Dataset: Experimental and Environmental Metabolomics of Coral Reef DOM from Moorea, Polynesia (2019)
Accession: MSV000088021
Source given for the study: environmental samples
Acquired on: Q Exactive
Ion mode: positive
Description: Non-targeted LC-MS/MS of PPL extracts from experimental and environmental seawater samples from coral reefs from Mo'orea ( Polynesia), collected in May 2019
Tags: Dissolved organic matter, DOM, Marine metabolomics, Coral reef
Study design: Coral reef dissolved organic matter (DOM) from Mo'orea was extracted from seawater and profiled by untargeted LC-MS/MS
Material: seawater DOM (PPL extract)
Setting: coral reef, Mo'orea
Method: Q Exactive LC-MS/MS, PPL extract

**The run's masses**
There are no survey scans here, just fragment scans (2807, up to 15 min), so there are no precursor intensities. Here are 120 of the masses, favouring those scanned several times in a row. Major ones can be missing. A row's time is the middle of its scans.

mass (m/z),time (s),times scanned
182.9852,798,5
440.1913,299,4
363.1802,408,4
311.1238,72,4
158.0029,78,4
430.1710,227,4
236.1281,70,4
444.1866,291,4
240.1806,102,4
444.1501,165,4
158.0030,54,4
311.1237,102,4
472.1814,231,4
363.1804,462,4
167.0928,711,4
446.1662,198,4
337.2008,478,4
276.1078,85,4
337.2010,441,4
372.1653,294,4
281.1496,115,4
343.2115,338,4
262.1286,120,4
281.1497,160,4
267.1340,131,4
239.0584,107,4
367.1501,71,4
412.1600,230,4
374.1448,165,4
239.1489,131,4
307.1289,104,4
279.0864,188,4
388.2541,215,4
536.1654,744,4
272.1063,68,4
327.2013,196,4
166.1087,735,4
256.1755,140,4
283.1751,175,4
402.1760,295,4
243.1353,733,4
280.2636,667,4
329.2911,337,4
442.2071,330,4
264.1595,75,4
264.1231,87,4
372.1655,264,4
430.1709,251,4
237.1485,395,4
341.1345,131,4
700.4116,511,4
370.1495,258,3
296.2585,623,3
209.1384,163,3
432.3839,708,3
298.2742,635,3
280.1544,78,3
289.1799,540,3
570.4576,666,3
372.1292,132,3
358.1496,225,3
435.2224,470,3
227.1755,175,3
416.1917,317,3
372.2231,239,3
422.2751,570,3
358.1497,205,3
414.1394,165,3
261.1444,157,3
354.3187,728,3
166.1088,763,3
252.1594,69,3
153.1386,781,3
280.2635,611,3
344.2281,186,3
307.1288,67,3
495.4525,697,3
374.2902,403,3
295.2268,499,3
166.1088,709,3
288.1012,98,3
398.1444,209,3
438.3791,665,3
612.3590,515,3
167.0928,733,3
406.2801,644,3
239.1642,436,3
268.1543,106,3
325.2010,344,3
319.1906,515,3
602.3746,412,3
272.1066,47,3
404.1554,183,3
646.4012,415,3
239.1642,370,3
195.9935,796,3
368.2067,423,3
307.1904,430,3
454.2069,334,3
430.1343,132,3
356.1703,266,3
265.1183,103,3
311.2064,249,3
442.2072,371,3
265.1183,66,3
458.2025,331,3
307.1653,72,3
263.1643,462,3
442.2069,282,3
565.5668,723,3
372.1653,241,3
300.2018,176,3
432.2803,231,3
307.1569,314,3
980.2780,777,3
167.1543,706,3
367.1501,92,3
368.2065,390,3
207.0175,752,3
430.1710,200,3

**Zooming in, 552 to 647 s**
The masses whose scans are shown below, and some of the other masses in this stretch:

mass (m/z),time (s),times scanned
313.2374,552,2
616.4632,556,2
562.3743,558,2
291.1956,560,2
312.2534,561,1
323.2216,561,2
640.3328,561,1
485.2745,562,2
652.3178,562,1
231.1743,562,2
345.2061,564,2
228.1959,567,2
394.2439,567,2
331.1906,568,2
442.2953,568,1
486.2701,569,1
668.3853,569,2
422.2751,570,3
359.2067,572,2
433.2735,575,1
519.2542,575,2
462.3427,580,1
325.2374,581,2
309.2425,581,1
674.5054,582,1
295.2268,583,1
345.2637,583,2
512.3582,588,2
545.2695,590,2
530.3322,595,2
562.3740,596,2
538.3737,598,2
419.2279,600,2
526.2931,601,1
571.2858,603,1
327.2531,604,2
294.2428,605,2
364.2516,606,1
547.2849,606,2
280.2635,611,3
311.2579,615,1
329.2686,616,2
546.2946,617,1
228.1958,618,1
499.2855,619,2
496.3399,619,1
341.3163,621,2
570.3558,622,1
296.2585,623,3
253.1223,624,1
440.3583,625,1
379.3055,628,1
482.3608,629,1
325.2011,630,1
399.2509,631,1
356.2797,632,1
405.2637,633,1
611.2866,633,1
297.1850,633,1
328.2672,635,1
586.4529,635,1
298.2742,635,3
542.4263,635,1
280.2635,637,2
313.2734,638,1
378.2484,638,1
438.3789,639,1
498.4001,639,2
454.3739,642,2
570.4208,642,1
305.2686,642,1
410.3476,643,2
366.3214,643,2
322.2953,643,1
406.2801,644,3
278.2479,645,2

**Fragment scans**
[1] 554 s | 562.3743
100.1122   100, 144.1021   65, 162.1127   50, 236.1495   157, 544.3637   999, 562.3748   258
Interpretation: Fragment formulas: 544.3637 C32H50NO6+, 236.1495 C10H22NO5+. Composition C32H52NO7+; not identified further. Confidence 0.99.

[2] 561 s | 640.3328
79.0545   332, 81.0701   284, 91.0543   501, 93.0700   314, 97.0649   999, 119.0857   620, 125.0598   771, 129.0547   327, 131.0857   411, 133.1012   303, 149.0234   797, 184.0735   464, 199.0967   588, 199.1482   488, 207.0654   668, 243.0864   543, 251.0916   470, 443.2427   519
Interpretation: Candidate ion formulas, none certain: C32H50NO12+, score 0.77. If C32H50NO12+: fragment formulas: 149.0234 C8H5O3+, 125.0598 C7H9O2+, 97.0649 C6H9O+.

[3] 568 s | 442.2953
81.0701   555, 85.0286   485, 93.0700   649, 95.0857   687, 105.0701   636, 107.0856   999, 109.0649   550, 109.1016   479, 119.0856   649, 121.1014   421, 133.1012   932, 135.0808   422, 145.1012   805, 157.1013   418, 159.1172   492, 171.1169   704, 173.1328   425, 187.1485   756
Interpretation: Assigned ions: 187.1485 C14H19+, 171.1169 C13H15+, 145.1012 C11H13+, 133.1012 C10H13+, 107.0856 C8H11+, 95.0857 C7H11+. Composition C27H40NO4+; not identified further. Confidence 0.95.

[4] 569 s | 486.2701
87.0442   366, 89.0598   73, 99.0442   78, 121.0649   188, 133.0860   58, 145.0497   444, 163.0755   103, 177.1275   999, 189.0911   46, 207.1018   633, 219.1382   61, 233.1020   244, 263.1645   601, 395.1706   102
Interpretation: Fragment formulas: 263.1645 C16H23O3+, 207.1018 C12H15O3+, 177.1275 C12H17O+. Ion C24H40NO9+, likely [M+NH4]+ of C24H36O9; structure open. Confidence 0.95.
Chance of each structure for C24H36O9 [M+NH4]+:
Cc1cc(CCC(=O)OCCOCCOCCOC(=O)CCC(=O)O)cc(C(C)(C)C)c1O (in silico): 0.17
none of these: 0.83

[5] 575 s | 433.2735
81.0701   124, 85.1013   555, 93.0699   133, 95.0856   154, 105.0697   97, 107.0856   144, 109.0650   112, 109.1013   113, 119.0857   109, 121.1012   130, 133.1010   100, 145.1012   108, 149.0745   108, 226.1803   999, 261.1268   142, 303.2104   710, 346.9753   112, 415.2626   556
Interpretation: Ion C21H41N2O5S+, likely [M+H]+ of C21H40N2O5S; structure open. Confidence 0.97.

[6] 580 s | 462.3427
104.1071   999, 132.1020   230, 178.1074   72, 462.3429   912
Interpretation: Fragment formulas: 132.1020 C6H14NO2+, 104.1071 C5H14NO+. Composition C24H48NO7+; not identified further. Confidence 0.90.

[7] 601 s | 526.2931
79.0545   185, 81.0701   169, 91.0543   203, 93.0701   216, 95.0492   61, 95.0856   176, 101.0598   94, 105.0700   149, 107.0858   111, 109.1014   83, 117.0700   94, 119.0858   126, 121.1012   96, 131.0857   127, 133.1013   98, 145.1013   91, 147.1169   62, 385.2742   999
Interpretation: Fragment formulas: 385.2742 C25H37O3+, 93.0701 C7H9+, 91.0543 C7H7+, 79.0545 C6H7+. Fragments are those of a lysophosphatidylethanolamine. Mass fits LPE 22:6, C27H44NO7P, as [M+H]+. Double-bond position and branching are not determined.

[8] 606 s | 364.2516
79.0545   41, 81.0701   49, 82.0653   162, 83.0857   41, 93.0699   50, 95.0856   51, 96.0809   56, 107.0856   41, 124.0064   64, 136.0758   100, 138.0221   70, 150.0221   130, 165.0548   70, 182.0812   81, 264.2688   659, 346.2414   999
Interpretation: Fragment formulas: 346.2414 C18H36NO3S+, 264.2688 C18H34N+, 82.0653 C5H8N+. Ion C18H38NO4S+, likely [M+H]+ of C18H37NO4S; structure open. Confidence 0.89.
Chance of each structure for C18H37NO4S [M+H]+:
CCCCCCCCCCCCCC=CC(O)C(N)CS(=O)(=O)O (in silico): 0.20
none of these: 0.80

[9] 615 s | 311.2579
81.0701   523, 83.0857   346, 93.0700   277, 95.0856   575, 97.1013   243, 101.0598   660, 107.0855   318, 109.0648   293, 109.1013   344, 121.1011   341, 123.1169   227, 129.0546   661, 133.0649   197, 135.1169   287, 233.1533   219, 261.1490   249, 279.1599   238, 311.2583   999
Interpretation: Fragments: 129.0546 C6H9O3+, 101.0598 C5H9O2+, 95.0856 C7H11+. Composition C19H35O3+; not identified further. Confidence 1.00.
Chance of each structure for C19H34O3 [M+H]+:
S-Methoprene, COC(C)(C)CCCC(C)CC=CC(C)=CC(=O)OC(C)C: 0.12
5-(hydroxymethyl)-3-tetradecylideneoxolan-2-one, CCCCCCCCCCCCCC=C1CC(CO)OC1=O: 0.04
none of these: 0.84

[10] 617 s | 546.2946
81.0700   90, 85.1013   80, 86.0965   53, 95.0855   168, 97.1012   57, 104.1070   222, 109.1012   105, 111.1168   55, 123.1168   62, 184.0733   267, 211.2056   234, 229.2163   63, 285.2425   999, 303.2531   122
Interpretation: Assigned ions: 303.2531 C17H35O4+, 285.2425 C17H33O3+, 211.2056 C14H27O+, 109.1012 C8H13+, 95.0855 C7H11+, 81.0700 C6H9+. Composition C23H48NO11S+; not identified further. Confidence 0.99.

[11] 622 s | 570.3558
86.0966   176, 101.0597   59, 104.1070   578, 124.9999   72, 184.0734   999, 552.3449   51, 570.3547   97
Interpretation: Assigned ions: 184.0734 C5H15NO4P+, 104.1070 C5H14NO+, 86.0966 C5H12N+. Level 3: LPC 22:5 | C30H52NO7P | [M+H]+.

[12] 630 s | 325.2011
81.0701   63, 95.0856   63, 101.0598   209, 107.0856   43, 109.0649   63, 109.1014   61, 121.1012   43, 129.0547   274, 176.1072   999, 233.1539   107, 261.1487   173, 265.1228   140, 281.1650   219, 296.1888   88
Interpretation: Composition C18H29O5+; not identified further. This scan alone may not settle the call.

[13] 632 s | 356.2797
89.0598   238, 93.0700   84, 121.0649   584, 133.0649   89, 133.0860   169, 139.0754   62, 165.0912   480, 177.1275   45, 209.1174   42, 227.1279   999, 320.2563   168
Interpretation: Fragment formulas: 227.1279 C12H19O4+, 165.0912 C10H13O2+, 133.0649 C9H9O+, 121.0649 C8H9O+. Ion C20H38NO4+, likely [M+NH4]+ of C20H34O4; structure open. Confidence 0.96.
Chance of each structure for C20H34O4 [M+NH4]+:
CC(C)(C)CC(C)(C)c1ccc(OCCOCCOCCO)cc1: 0.49
none of these: 0.51

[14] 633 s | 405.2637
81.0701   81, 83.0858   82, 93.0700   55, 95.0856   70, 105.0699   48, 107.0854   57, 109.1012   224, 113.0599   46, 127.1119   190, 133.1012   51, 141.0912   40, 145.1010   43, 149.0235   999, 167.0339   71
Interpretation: Fragments: 149.0235 C8H5O3+, 109.1012 C8H13+. Composition C24H37O5+; not identified further. Confidence 1.00.

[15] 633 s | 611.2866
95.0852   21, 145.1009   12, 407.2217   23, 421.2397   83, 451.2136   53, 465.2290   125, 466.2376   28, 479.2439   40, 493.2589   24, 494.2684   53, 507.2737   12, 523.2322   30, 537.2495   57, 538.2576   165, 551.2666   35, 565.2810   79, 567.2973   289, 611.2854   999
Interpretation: Peaks explained: 567.2973 C34H39N4O4+, 465.2290 C29H29N4O2+. Ion C35H39N4O6+, likely [M+H]+ of C35H38N4O6; structure open. Confidence 0.96. Class: Tetrapyrroles and derivatives.
Chance of each structure for C35H38N4O6 [M+H]+:
CCC1=C(C)C2=NC1=CC1=NC(=C(CC(=O)OC)C3=NC(=CC4=NC(=C2)C(CC)=C4C)C(C)C3CCC(=O)O)C(C(=O)O)=C1C (in silico): 0.06
CCC1c2cc3[nH]c4c(c3C)C(=O)C(C(=O)O)c4c3nc(cc4[nH]c(cc(n2)C1C)c(C(C)=O)c4C)C(C)C3CCC(=O)OC: 0.06
none of these: 0.88

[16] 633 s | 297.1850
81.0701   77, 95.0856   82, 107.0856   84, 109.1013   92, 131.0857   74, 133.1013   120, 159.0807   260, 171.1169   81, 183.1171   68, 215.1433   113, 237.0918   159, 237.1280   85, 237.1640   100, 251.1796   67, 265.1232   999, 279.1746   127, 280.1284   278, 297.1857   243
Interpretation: Losses from the precursor: H2O to 279.1746. Fragment formulas: 279.1746 C20H23O+, 159.0807 C11H11O+. Tentative composition C20H25O2+. Some main peaks are unassigned, so the spectrum may be mixed.

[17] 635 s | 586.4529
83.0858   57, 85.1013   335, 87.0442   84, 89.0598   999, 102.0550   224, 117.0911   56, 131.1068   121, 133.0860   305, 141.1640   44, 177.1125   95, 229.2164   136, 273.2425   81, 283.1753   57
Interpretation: Fragments: 229.2164 C14H29O2+, 177.1125 C8H17O4+, 133.0860 C6H13O3+, 131.1068 C7H15O2+, 89.0598 C4H9O2+, 85.1013 C6H13+. Composition C29H64NO10+; not identified further. Confidence 1.00. Class: Organooxygen compounds.

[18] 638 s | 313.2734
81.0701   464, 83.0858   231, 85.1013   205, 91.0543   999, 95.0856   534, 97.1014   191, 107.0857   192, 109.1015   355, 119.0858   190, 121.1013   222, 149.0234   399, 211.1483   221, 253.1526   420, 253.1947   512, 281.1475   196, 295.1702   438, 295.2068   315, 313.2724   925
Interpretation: Assigned product ions: 109.1015 C8H13+, 95.0856 C7H11+, 91.0543 C7H7+, 81.0701 C6H9+. Composition C19H37O3+; not identified further. Confidence 0.93.

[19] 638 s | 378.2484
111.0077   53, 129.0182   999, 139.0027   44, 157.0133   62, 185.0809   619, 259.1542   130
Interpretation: Peaks explained: 185.0809 C9H13O4+, 129.0182 C5H5O4+. [M+NH4]+ of Tributyl citrate (C18H32O7); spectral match. CCCCOC(=O)CC(O)(CC(=O)OCCCC)C(=O)OCCCC

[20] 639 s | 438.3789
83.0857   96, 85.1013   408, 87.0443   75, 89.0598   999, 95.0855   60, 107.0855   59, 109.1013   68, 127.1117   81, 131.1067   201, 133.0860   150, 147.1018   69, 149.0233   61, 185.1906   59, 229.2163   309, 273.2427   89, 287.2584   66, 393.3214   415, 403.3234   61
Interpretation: Assigned product ions: 393.3214 C21H45O6+, 229.2163 C14H29O2+, 131.1067 C7H15O2+, 85.1013 C6H13+. Ion C23H52NO6+, likely [M+NH4]+ of C23H48O6; structure open. Confidence 0.95.

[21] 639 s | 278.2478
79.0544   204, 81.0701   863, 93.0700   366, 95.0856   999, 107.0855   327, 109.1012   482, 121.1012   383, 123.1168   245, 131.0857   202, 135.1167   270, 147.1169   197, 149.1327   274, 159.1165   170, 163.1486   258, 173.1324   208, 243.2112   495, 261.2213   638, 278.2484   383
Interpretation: Fragments: 261.2213 C18H29O+, 95.0856 C7H11+, 81.0701 C6H9+. Composition C18H32NO+; not identified further. Confidence 0.96.

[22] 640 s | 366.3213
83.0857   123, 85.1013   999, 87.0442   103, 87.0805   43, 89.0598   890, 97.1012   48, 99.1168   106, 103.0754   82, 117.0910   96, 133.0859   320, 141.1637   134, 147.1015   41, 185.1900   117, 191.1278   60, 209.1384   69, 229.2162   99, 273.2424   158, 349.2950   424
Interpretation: Fragments: 349.2950 C19H41O5+, 85.1013 C6H13+. Ion C19H44NO5+, likely [M+NH4]+ of C19H40O5; structure open. Confidence 0.99.

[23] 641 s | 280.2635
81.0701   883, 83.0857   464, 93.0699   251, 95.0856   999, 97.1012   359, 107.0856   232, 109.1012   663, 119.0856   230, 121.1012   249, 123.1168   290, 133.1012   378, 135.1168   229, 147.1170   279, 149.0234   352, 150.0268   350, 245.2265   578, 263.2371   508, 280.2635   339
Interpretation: Assigned ions: 109.1012 C8H13+, 95.0856 C7H11+, 81.0701 C6H9+. Composition C18H34NO+; not identified further. Confidence 0.99.

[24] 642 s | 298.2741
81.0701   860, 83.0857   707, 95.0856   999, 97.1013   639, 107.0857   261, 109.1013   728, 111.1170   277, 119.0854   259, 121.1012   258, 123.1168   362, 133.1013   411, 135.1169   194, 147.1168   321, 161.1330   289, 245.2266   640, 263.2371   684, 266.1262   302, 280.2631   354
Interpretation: Peaks explained: 109.1013 C8H13+, 95.0856 C7H11+, 81.0701 C6H9+. Composition C18H36NO2+; not identified further. Confidence 1.00.

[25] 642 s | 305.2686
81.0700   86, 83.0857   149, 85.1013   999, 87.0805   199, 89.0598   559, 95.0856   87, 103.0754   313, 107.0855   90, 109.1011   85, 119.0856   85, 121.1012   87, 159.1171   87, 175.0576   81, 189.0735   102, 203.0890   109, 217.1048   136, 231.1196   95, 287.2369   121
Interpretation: Peaks explained: 107.0855 C8H11+, 103.0754 C5H11O2+, 95.0856 C7H11+, 87.0805 C5H11O+, 85.1013 C6H13+, 83.0857 C6H11+. Ion C17H37O4+, likely [M+H]+ of C17H36O4; structure open. Confidence 0.96.

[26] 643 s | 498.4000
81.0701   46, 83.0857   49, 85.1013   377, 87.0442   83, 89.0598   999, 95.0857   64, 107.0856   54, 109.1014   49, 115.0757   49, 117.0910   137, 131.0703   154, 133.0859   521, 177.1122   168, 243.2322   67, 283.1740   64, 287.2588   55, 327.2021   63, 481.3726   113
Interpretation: Assigned ions: 177.1122 C8H17O4+, 133.0859 C6H13O3+, 89.0598 C4H9O2+, 85.1013 C6H13+. Ion C25H56NO8+, likely [M+NH4]+ of C25H52O8; structure open. Confidence 0.96.
Chance of each structure for C25H52O8 [M+NH4]+:
CCCCCCCCCCCOCCOCCOCCOCCOCCOCCOCCO: 0.37
none of these: 0.63

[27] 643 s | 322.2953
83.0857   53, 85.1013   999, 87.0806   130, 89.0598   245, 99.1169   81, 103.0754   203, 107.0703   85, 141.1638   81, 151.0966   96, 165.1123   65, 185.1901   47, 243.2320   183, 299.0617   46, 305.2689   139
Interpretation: Elutes with scan 25, and together they fit one molecule, C17H36O4, as [M+H]+ there and [M+NH4]+ here. The ion is then C17H40NO4+.
Chance of each structure for C17H36O4 [M+NH4]+:
2-[2-(2-undecoxyethoxy)ethoxy]ethanol, CCCCCCCCCCCOCCOCCOCCO: 0.21
none of these: 0.79

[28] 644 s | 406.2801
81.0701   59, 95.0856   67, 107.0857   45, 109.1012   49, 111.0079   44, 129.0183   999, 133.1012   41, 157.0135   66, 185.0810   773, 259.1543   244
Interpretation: Peaks explained: 259.1543 C13H23O5+, 185.0810 C9H13O4+, 129.0183 C5H5O4+, 95.0856 C7H11+. Ion C20H40NO7+, likely [M+NH4]+ of C20H36O7; structure open. Confidence 0.96.
Chance of each structure for C20H36O7 [M+NH4]+:
CCCCCCOC(=O)C(O)(CC(=O)OCCCC)CC(=O)OCCCC: 0.28
CCCCCCOC(=O)CC(O)(CC(=O)OCCCC)C(=O)OCCCC (in silico): 0.15
tributyl 2-ethoxypropane-1,2,3-tricarboxylate, CCCCOC(=O)CC(CC(=O)OCCCC)(OCC)C(=O)OCCCC: 0.04
none of these: 0.53

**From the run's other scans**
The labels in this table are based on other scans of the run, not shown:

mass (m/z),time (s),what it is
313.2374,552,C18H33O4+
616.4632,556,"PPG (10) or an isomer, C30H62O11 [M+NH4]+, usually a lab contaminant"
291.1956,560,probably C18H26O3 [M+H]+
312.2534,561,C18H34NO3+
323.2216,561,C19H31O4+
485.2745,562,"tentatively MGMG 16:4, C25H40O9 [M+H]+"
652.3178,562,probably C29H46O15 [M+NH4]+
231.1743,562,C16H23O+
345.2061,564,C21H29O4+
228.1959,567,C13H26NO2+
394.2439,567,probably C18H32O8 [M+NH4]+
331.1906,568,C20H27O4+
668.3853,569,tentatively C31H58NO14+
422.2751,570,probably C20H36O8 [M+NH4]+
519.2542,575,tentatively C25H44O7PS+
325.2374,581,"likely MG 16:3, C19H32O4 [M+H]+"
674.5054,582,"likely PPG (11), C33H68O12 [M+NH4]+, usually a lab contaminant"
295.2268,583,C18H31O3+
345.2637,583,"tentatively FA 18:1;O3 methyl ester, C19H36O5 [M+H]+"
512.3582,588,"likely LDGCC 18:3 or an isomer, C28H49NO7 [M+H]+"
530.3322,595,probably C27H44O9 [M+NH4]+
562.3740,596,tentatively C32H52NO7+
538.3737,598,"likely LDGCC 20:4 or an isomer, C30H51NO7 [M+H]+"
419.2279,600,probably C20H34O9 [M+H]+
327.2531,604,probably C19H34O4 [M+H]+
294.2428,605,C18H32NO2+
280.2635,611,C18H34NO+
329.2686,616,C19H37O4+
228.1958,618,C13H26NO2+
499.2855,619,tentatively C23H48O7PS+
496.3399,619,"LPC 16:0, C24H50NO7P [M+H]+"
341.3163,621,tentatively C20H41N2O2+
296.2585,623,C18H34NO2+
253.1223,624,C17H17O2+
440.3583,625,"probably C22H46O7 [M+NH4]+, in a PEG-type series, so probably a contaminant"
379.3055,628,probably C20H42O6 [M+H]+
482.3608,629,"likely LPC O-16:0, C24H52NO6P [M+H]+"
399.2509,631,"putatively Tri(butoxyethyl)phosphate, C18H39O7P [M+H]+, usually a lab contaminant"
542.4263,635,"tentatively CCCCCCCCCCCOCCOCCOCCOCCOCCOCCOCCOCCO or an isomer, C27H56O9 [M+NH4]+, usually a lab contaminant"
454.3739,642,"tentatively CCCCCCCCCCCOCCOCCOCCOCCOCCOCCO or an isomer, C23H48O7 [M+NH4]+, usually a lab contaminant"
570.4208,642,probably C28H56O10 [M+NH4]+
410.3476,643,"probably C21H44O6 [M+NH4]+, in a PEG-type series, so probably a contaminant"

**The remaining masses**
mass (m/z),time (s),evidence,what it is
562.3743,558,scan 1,C32H52NO7+
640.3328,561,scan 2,no label
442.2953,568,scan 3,C27H40NO4+
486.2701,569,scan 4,probably C24H36O9 [M+NH4]+
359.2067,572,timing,probably [M+H-H2O]+ of the molecule that gives 394.2439 (C18H32O8)
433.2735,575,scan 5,probably C21H40N2O5S [M+H]+
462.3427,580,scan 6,C24H48NO7+
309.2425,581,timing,probably [M+H-2H2O]+ of the molecule that gives 345.2637 (tentatively FA 18:1;O3 methyl ester)
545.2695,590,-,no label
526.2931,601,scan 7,"LPE 22:6, C27H44NO7P [M+H]+"
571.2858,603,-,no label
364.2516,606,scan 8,probably C18H37NO4S [M+H]+
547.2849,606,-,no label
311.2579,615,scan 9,C19H35O3+
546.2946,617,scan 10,C23H48NO11S+
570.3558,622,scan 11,"LPC 22:5, C30H52NO7P [M+H]+"
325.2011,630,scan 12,probably C18H29O5+
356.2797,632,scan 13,"probably C20H34O4 [M+NH4]+, in a PEG-type series, so probably a contaminant"
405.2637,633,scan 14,C24H37O5+
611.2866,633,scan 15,probably C35H38N4O6 [M+H]+
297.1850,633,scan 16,tentatively C20H25O2+ (the spectrum may be mixed)
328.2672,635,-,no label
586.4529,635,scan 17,"C29H64NO10+, in a PEG-type series, so probably a contaminant"
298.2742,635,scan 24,C18H36NO2+
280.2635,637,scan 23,C18H34NO+
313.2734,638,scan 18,C19H37O3+
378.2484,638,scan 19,"putatively Tributyl citrate, C18H32O7 [M+NH4]+, usually a lab contaminant"
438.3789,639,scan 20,"probably C23H48O6 [M+NH4]+, in a PEG-type series, so probably a contaminant"
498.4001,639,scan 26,"probably C25H52O8 [M+NH4]+, in a PEG-type series, so probably a contaminant"
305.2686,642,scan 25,probably C17H36O4 [M+H]+
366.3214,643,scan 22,"probably C19H40O5 [M+NH4]+, in a PEG-type series, so probably a contaminant"
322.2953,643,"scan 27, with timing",probably [M+NH4]+ of the molecule that gives 305.2686 (C17H36O4)
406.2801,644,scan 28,probably C20H36O7 [M+NH4]+
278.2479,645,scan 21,C18H32NO+

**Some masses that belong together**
- At 567 s, 2 masses probably come from one molecule, C18H32O8: 394.2439 [M+NH4]+ and 359.2067 [M+H-H2O]+.
- At 583 s, 2 masses probably come from one molecule, tentatively FA 18:1;O3 methyl ester (C19H36O5): 345.2637 [M+H]+ and 309.2425 [M+H-2H2O]+.
- At 642 s, 2 masses probably come from one molecule, C17H36O4: 305.2686 [M+H]+ and 322.2953 [M+NH4]+.